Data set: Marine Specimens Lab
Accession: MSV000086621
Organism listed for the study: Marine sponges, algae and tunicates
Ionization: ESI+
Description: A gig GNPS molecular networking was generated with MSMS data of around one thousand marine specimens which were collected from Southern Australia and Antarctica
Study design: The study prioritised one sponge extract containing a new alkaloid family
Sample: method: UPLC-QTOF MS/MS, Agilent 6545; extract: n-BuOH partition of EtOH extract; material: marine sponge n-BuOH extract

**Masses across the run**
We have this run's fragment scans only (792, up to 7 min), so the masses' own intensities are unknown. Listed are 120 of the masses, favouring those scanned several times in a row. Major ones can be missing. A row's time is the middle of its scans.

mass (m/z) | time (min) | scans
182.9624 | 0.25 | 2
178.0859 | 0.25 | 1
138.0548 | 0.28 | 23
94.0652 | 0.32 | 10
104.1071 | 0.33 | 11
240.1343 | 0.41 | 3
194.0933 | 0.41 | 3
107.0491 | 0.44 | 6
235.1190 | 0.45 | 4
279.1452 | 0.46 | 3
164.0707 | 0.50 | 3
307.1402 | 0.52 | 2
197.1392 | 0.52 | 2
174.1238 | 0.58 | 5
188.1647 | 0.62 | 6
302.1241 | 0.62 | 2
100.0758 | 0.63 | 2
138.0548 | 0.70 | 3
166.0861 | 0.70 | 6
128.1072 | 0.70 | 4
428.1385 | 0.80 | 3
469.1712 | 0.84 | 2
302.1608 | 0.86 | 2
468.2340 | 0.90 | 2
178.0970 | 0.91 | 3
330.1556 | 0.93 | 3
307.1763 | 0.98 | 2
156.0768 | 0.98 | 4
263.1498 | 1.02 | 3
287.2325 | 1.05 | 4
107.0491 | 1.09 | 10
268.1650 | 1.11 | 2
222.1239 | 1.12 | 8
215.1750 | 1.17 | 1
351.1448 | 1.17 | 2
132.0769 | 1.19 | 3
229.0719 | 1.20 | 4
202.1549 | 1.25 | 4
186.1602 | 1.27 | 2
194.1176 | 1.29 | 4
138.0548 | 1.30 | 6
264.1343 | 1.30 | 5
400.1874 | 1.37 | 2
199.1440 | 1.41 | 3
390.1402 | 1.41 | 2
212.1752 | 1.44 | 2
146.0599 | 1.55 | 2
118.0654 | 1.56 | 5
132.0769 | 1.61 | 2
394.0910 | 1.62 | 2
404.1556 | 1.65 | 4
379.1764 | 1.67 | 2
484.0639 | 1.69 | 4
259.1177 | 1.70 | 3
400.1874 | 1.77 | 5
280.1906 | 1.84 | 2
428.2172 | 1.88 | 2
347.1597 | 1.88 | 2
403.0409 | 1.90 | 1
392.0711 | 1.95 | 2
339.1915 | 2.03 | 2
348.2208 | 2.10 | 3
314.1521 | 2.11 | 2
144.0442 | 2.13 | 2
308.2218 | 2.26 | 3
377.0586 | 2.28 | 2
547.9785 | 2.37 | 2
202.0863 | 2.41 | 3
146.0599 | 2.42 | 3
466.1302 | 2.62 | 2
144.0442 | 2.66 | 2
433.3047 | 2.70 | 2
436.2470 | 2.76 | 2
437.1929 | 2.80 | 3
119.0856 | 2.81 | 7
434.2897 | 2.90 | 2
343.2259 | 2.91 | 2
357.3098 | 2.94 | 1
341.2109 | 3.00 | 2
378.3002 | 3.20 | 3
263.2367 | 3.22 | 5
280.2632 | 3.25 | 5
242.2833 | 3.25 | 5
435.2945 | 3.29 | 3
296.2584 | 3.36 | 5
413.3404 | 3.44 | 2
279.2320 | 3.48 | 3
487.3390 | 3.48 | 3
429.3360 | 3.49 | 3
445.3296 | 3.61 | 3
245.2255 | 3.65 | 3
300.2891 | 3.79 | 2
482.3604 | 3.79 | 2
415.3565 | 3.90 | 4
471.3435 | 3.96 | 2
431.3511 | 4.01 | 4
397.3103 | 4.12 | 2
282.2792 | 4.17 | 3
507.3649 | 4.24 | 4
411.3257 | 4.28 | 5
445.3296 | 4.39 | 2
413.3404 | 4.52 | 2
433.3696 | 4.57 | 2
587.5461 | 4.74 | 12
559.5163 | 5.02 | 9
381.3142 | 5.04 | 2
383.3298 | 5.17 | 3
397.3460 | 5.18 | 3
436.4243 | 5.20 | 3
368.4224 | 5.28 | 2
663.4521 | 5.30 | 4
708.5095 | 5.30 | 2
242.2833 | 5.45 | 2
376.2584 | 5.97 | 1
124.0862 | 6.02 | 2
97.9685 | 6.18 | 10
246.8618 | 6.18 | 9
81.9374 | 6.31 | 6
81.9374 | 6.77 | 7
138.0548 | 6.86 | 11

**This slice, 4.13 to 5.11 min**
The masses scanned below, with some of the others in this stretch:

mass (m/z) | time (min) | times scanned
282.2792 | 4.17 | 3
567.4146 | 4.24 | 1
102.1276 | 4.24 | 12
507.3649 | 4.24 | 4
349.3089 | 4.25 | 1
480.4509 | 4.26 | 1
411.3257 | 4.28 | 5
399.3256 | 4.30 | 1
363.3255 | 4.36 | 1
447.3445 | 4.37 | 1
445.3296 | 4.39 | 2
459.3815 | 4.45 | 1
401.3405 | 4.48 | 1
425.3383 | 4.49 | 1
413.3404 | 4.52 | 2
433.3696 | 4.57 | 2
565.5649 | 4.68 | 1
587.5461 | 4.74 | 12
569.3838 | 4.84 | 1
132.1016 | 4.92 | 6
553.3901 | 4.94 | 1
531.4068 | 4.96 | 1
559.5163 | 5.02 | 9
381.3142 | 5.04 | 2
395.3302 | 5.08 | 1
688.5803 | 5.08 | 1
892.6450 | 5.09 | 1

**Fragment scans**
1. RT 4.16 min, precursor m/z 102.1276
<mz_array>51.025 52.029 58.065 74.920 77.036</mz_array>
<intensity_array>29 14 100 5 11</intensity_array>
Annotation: Ion C6H16N+, likely [M+H]+ of C6H15N; structure open. Class: Organonitrogen compounds.
Candidates for C6H15N [M+H]+, with the chance of each:
  Triethylamine, CCN(CC)CC 36%
  Dipropylamine, CCCNCCC 11%
  1,3-Dimethylbutylamine, CC(C)CC(C)N 10%
  N,N-dimethylbutylamine, CCCCN(C)C 7%
  none of these 36%
Fragment ions:
  58.065: C3H8N+ (C3H8 lost)

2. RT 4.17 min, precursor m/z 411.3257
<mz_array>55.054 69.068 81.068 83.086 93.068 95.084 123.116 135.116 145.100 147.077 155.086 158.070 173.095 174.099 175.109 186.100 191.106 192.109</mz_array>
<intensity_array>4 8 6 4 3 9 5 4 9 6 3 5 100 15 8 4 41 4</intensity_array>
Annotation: Composition C28H43O2+; not identified further. Class: Steroids and steroid derivatives.
Fragment ions:
  191.106: C12H15O2+
  173.095: C12H13O+
  145.100: C11H13+
  123.116: C9H15+
  95.084: C7H11+
  83.086: C6H11+
  81.068: C6H9+
  55.054: C4H7+

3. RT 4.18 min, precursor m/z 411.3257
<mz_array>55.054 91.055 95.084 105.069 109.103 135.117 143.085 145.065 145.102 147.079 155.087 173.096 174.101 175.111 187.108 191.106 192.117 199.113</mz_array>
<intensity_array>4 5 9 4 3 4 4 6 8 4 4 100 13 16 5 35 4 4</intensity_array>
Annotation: Composition C28H43O2+; not identified further. Class: Steroids and steroid derivatives. A better scan would help confirm this.
Fragment ions:
  199.113: C14H15O+
  191.106: C12H15O2+
  175.111: C12H15O+
  173.096: C12H13O+
  145.102: C11H13+
  145.065: C10H9O+
  143.085: C11H11+
  135.117: C10H15+
  105.069: C8H9+
  91.055: C7H7+
  55.054: C4H7+

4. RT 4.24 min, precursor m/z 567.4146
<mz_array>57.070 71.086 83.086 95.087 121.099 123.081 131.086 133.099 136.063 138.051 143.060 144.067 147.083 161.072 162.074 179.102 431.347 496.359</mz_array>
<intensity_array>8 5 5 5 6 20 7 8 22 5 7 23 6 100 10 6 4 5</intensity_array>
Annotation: Low-mass fragments fit 131.086 C10H11+, 123.081 C8H11O+, 95.087 C7H11+, 57.070 C4H9+.

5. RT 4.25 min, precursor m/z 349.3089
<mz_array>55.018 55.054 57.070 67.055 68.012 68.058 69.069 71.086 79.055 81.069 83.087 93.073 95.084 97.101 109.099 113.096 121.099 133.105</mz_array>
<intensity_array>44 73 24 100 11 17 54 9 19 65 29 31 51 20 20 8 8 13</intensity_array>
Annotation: Best ion formula, uncertain: C23H41O2+.
Fragment ions:
  113.096: C7H13O+
  97.101: C7H13+
  95.084: C7H11+
  83.087: C6H11+
  81.069: C6H9+
  79.055: C6H7+
  71.086: C5H11+
  69.069: C5H9+
  67.055: C5H7+
  57.070: C4H9+
  55.054: C4H7+
  55.018: C3H3O+

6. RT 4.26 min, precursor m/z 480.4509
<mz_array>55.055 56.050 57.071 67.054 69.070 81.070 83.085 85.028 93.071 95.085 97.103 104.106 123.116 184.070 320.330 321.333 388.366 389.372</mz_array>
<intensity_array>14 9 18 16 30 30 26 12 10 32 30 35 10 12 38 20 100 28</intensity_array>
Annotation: Low-mass fragments fit 104.106 C5H14NO+, 93.071 C7H9+, 85.028 C4H5O2+, 83.085 C6H11+, 81.070 C6H9+, 69.070 C5H9+, 67.054 C5H7+, 57.071 C4H9+, 56.050 C3H6N+, 55.055 C4H7+. Commonly read as 104.106 (choline), though other structures fit.

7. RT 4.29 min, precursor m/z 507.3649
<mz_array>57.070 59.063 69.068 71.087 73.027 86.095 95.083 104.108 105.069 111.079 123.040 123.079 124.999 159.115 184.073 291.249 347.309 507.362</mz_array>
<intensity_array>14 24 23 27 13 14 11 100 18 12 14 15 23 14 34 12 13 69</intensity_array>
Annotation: Low-mass fragments fit 104.108 C5H14NO+, 86.095 C5H12N+, 69.068 C5H9+, 57.070 C4H9+. Commonly read as 104.108 (choline), though other structures fit.

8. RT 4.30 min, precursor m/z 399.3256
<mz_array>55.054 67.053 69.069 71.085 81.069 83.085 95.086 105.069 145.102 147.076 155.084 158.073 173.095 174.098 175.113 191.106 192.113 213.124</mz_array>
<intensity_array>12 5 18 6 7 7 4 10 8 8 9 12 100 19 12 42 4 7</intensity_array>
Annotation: Ion C27H43O2+, likely [M+H]+ of C27H42O2; structure open. Class: Steroids and steroid derivatives.
Candidates for C27H42O2 [M+H]+, with the chance of each:
  CC(C)CCCC(C)C1CCC2C3=C(CCC21C)C1(C)CCC(O)CC1=CC3=O 21%
  CC(C)CCCC(C)C1CCC2C3=C(CCC21C)C1(C)CCC(=O)C2OC21CC3 6%
  none of these 73%
Fragment ions:
  191.106: C12H15O2+
  175.113: C12H15O+
  173.095: C12H13O+
  155.084: C12H11+
  145.102: C11H13+
  105.069: C8H9+
  95.086: C7H11+
  83.085: C6H11+
  81.069: C6H9+
  71.085: C5H11+
  69.069: C5H9+
  67.053: C5H7+
  55.054: C4H7+

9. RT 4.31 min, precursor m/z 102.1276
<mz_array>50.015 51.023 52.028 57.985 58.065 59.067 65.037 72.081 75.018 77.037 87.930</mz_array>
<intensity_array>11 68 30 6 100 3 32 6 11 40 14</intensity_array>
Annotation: Composition C6H16N+; not identified further. A better scan would help confirm this.

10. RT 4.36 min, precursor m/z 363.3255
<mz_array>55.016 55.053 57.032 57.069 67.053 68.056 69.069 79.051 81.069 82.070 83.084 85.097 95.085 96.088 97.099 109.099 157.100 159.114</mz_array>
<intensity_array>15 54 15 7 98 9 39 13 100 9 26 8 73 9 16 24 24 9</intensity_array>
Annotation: A weak lead: FA 24:2;O, C24H44O3, [M+H-H2O]+.
Fragment ions:
  157.100: C12H13+
  95.085: C7H11+
  83.084: C6H11+
  81.069: C6H9+
  69.069: C5H9+
  67.053: C5H7+
  57.069: C4H9+
  57.032: C3H5O+
  55.053: C4H7+

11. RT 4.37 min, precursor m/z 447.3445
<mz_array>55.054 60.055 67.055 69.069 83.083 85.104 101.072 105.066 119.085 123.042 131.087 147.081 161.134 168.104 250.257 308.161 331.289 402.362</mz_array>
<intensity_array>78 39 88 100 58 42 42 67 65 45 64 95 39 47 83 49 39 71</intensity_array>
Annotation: Low-mass fragments fit 101.072 C4H9N2O+, 69.069 C5H9+, 67.055 C5H7+, 55.054 C4H7+.

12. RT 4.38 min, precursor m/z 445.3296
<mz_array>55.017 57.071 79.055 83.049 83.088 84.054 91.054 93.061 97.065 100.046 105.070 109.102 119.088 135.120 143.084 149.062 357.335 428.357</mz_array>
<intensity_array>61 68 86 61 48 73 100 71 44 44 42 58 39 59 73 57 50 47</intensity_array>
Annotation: Low-mass fragments fit 109.102 C8H13+, 105.070 C8H9+, 91.054 C7H7+, 79.055 C6H7+, 55.017 C3H3O+. Commonly read as 91.054 (benzyl or tropylium), though other structures fit.

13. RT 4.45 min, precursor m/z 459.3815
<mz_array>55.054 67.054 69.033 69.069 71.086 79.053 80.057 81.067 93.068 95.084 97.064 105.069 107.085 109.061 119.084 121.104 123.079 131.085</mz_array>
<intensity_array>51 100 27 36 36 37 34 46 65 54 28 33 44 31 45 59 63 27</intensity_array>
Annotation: Ion C30H51O3+, likely [M+H]+ of C30H50O3; structure open. Some main peaks are unassigned, so the spectrum may be mixed.

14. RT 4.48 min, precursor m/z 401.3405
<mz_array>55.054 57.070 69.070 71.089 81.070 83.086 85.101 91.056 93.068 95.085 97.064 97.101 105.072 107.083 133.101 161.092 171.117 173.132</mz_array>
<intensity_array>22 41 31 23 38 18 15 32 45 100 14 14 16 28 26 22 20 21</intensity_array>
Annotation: Ion C27H45O2+, likely [M+H]+ of C27H44O2; structure open. Class: Steroids and steroid derivatives.
Candidates for C27H44O2 [M+H]+, with the chance of each:
  CC(C)CCCC(C)C1CCC2C3CCC4C(O)C(=O)C=CC4(C)C3CCC12C 7%
  CC(C)CCCC(C)C1CCC2C3CCC45OC4C(=O)CCC5(C)C3CCC12C 6%
  CC(C)CCCC(C)C1CCC2C3CC(O)C4=CC(=O)CCC4(C)C3CCC12C 5%
  none of these 82%
Fragment ions:
  173.132: C13H17+
  171.117: C13H15+
  133.101: C10H13+
  97.101: C7H13+
  97.064: C6H9O+
  95.085: C7H11+
  93.068: C7H9+
  85.101: C6H13+
  83.086: C6H11+
  81.070: C6H9+
  69.070: C5H9+
  57.070: C4H9+
  55.054: C4H7+

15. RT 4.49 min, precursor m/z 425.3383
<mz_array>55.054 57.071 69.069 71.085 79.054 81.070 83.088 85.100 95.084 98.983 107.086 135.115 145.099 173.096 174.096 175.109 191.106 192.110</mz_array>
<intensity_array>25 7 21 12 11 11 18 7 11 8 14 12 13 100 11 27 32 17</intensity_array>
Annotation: Ion C29H45O2+, likely [M+H]+ of C29H44O2; structure open. Class: Steroids and steroid derivatives.
Candidates for C29H44O2 [M+H]+, with the chance of each:
  CC(C)C(C)C1CC1C(C)C1CCC2C3=C(CCC21C)C1(C)CCC(O)CC1=CC3=O (in silico) 8%
  CCC(C=CC(C)C1CCC2C3=C(CCC21C)C1(C)CCC(O)CC1=CC3=O)C(C)C 8%
  CC(CCC(C)C1CCC2C3=C(CCC21C)C1(C)CCC(O)CC1=CC3=O)C1CC1C 6%
  none of these 78%
Fragment ions:
  191.106: C12H15O2+
  173.096: C12H13O+
  107.086: C8H11+
  95.084: C7H11+
  85.100: C6H13+
  81.070: C6H9+
  79.054: C6H7+
  71.085: C5H11+
  69.069: C5H9+
  57.071: C4H9+
  55.054: C4H7+

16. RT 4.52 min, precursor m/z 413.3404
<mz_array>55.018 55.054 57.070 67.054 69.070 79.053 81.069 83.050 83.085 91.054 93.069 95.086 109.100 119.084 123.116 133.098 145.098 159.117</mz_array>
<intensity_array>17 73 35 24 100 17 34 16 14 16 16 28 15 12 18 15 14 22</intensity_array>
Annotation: Ion C28H45O2+, likely [M+H]+ of C28H44O2; structure open. Class: Steroids and steroid derivatives.
Fragment ions:
  159.117: C12H15+
  123.116: C9H15+
  119.084: C9H11+
  109.100: C8H13+
  95.086: C7H11+
  93.069: C7H9+
  91.054: C7H7+
  83.085: C6H11+
  83.050: C5H7O+
  81.069: C6H9+
  79.053: C6H7+
  69.070: C5H9+
  67.054: C5H7+
  57.070: C4H9+
  55.054: C4H7+
  55.018: C3H3O+

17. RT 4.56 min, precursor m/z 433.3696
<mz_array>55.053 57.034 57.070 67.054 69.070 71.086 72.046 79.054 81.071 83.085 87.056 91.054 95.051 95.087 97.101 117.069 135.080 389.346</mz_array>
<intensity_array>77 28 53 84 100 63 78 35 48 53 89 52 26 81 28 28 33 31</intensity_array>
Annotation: Low-mass fragments fit 97.101 C7H13+, 95.087 C7H11+, 91.054 C7H7+, 87.056 C3H7N2O+, 83.085 C6H11+, 81.071 C6H9+, 72.046 C3H6NO+, 71.086 C5H11+, 69.070 C5H9+, 57.070 C4H9+, 57.034 C3H5O+, 55.053 C4H7+. Commonly read as 91.054 (benzyl or tropylium), though other structures fit.

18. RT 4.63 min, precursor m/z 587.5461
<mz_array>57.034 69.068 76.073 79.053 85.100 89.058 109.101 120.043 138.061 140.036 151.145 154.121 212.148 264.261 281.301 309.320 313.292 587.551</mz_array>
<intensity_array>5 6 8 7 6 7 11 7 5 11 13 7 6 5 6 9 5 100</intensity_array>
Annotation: Composition C36H72N2NaO2+; not identified further. This ion alone may not settle the call.

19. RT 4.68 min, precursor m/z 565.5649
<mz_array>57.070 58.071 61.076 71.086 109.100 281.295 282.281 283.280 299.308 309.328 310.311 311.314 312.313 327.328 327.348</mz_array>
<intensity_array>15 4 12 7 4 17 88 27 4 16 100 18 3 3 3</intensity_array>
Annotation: Likely N-[2-(hexadecanoylamino)ethyl]octadecanamide, CCCCCCCCCCCCCCCCCC(=O)NCCNC(=O)CCCCCCCCCCCCCCC or a close isomer (C36H72N2O2, [M+H]+).
Fragment ions:
  310.311: C20H40NO+
  309.328: C20H41N2+
  282.281: C18H36NO+
  281.295: C18H37N2+
  71.086: C5H11+
  61.076: C2H9N2+
  57.070: C4H9+

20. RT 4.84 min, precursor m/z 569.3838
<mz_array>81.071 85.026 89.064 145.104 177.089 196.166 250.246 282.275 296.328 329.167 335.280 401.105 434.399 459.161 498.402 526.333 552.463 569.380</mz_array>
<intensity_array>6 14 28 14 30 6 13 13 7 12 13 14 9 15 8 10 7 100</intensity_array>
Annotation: Composition C30H58NaO6S+; not identified further. This ion alone may not settle the call.

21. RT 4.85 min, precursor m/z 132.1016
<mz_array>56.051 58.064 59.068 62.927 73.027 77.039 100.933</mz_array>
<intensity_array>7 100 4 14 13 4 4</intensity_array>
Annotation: Composition C6H14NO2+; not identified further.
Candidates, with the chance of each:
  Beta-alanine betaine, C[N+](C)(C)CCC(=O)[O-] as [M]+ 26%
  Alanine betaine, CC(C(=O)[O-])[N+](C)(C)C as [M+H]+ 6%
  (3-hydroxy-2-oxopropyl)-trimethylazanium, C[N+](C)(C)CC(=O)CO as [M]+ 6%
  (2-methoxy-2-oxoethyl)-trimethylazanium, COC(=O)C[N+](C)(C)C as [M]+ 4%
  none of these 58%
Fragment ions:
  73.027: C3H5O2+ (C3H9N lost)
  58.064: C3H8N+ (C3H6O2 lost)

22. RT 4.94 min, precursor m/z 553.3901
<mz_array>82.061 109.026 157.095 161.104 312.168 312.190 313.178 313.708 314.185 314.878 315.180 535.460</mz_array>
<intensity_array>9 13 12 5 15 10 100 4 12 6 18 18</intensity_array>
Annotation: Best ion formula, uncertain: C30H58NaO5S+. A better scan would help confirm this.
Candidates for C30H58O5S [M+Na]+, with the chance of each:
  Didodecyl 3,3'-sulphinylbispropionate, CCCCCCCCCCCCOC(=O)CC[S+]([O-])CCC(=O)OCCCCCCCCCCCC 24%
  none of these 76%
Fragment ions:
  313.178: C15H30NaO3S+
  109.026: C4H6NaO2+

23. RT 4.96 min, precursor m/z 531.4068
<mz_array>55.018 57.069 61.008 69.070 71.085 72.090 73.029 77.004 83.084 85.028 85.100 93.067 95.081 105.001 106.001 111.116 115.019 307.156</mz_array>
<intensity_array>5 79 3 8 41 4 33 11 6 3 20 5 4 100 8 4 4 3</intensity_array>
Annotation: Likely CCCCCCCCCCCCOC(=O)CCSCCC(=O)OCCCCCCC(O)CCCCC or a close isomer (C30H58O5S, [M+H]+). Class: Carboxylic acids and derivatives.
Fragment ions:
  111.116: C8H15+
  105.001: C3H5O2S+
  85.100: C6H13+
  83.084: C6H11+
  77.004: C2H5OS+
  73.029: C3H5O2+
  71.085: C5H11+
  69.070: C5H9+
  57.069: C4H9+
  55.018: C3H3O+

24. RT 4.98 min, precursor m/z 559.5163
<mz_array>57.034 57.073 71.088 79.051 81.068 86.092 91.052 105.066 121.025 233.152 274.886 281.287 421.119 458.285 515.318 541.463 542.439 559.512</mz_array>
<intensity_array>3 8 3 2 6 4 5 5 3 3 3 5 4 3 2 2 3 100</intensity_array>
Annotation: Best ion formula, uncertain: C34H68N2NaO2+. This ion alone may not settle the call.

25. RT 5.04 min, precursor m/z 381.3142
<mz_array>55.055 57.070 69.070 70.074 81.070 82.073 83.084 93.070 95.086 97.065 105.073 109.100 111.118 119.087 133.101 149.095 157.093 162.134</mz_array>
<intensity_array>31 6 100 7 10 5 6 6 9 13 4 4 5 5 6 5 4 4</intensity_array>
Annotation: Best ion formula, uncertain: C27H41O+.
Fragment ions:
  149.095: C10H13O+
  133.101: C10H13+
  119.087: C9H11+
  111.118: C8H15+
  109.100: C8H13+
  97.065: C6H9O+
  95.086: C7H11+
  93.070: C7H9+
  81.070: C6H9+
  69.070: C5H9+
  57.070: C4H9+
  55.055: C4H7+

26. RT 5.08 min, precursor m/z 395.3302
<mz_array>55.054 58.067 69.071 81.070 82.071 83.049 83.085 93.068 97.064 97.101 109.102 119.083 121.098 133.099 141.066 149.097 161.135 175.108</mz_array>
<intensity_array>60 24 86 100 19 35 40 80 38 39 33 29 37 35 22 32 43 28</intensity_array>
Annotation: Low-mass fragments fit 109.102 C8H13+, 97.101 C7H13+, 83.085 C6H11+, 81.070 C6H9+, 69.071 C5H9+, 55.054 C4H7+.

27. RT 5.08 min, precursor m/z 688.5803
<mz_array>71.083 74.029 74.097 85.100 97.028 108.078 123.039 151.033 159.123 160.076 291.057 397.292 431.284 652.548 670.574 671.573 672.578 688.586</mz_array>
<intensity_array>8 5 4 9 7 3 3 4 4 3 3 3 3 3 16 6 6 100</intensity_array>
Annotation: Precursor loses H2O to 670.574. Low-mass fragments fit 159.123 C6H15N4O+, 85.100 C6H13+, 74.097 C4H12N+.

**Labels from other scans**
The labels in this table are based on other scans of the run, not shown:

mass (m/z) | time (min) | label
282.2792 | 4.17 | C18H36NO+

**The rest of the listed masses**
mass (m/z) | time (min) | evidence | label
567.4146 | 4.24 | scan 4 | unlabelled
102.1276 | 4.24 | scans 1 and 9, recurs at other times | probably C6H15N [M+H]+ (perhaps background, or a peak's tail)
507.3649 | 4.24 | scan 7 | unlabelled
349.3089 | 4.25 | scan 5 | tentatively C23H41O2+
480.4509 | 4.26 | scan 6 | unlabelled
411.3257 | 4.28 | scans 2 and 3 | C28H43O2+
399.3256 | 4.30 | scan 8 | probably C27H42O2 [M+H]+
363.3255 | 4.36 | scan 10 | tentatively FA 24:2;O, C24H44O3 [M+H-H2O]+
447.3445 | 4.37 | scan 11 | unlabelled
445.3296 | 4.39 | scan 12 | unlabelled
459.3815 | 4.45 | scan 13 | probably C30H50O3 [M+H]+ (the spectrum may be mixed)
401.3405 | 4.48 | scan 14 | probably C27H44O2 [M+H]+
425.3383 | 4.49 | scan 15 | probably C29H44O2 [M+H]+
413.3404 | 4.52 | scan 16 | probably C28H44O2 [M+H]+
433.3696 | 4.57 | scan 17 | unlabelled
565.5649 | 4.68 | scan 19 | likely N-[2-(hexadecanoylamino)ethyl]octadecanamide or an isomer, C36H72N2O2 [M+H]+, usually a lab contaminant
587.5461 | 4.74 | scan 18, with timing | probably [M+Na]+ of the molecule that gives 565.5649 (likely N-[2-(hexadecanoylamino)ethyl]octadecanamide or an isomer), usually a lab contaminant
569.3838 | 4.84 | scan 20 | probably C30H58NaO6S+
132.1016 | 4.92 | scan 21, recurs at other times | C6H14NO2+ (perhaps background, or a peak's tail)
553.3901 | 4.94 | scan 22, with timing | probably [M+Na]+ of the molecule that gives 531.4068 (likely CCCCCCCCCCCCOC(=O)CCSCCC(=O)OCCCCCCC(O)CCCCC or an isomer), usually a lab contaminant
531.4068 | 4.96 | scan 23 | likely CCCCCCCCCCCCOC(=O)CCSCCC(=O)OCCCCCCC(O)CCCCC or an isomer, C30H58O5S [M+H]+, usually a lab contaminant
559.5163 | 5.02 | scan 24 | tentatively C34H68N2NaO2+
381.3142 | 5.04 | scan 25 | tentatively C27H41O+
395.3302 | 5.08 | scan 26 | unlabelled
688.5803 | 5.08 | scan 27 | unlabelled
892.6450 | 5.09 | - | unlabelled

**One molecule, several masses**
- At 4.68 min, 2 masses probably come from one molecule, likely N-[2-(hexadecanoylamino)ethyl]octadecanamide or an isomer (C36H72N2O2), usually a lab contaminant: 565.5649 [M+H]+ and 587.5461 [M+Na]+.
- At 4.96 min, 2 masses probably come from one molecule, likely CCCCCCCCCCCCOC(=O)CCSCCC(=O)OCCCCCCC(O)CCCCC or an isomer (C30H58O5S), usually a lab contaminant: 531.4068 [M+H]+ and 553.3901 [M+Na]+.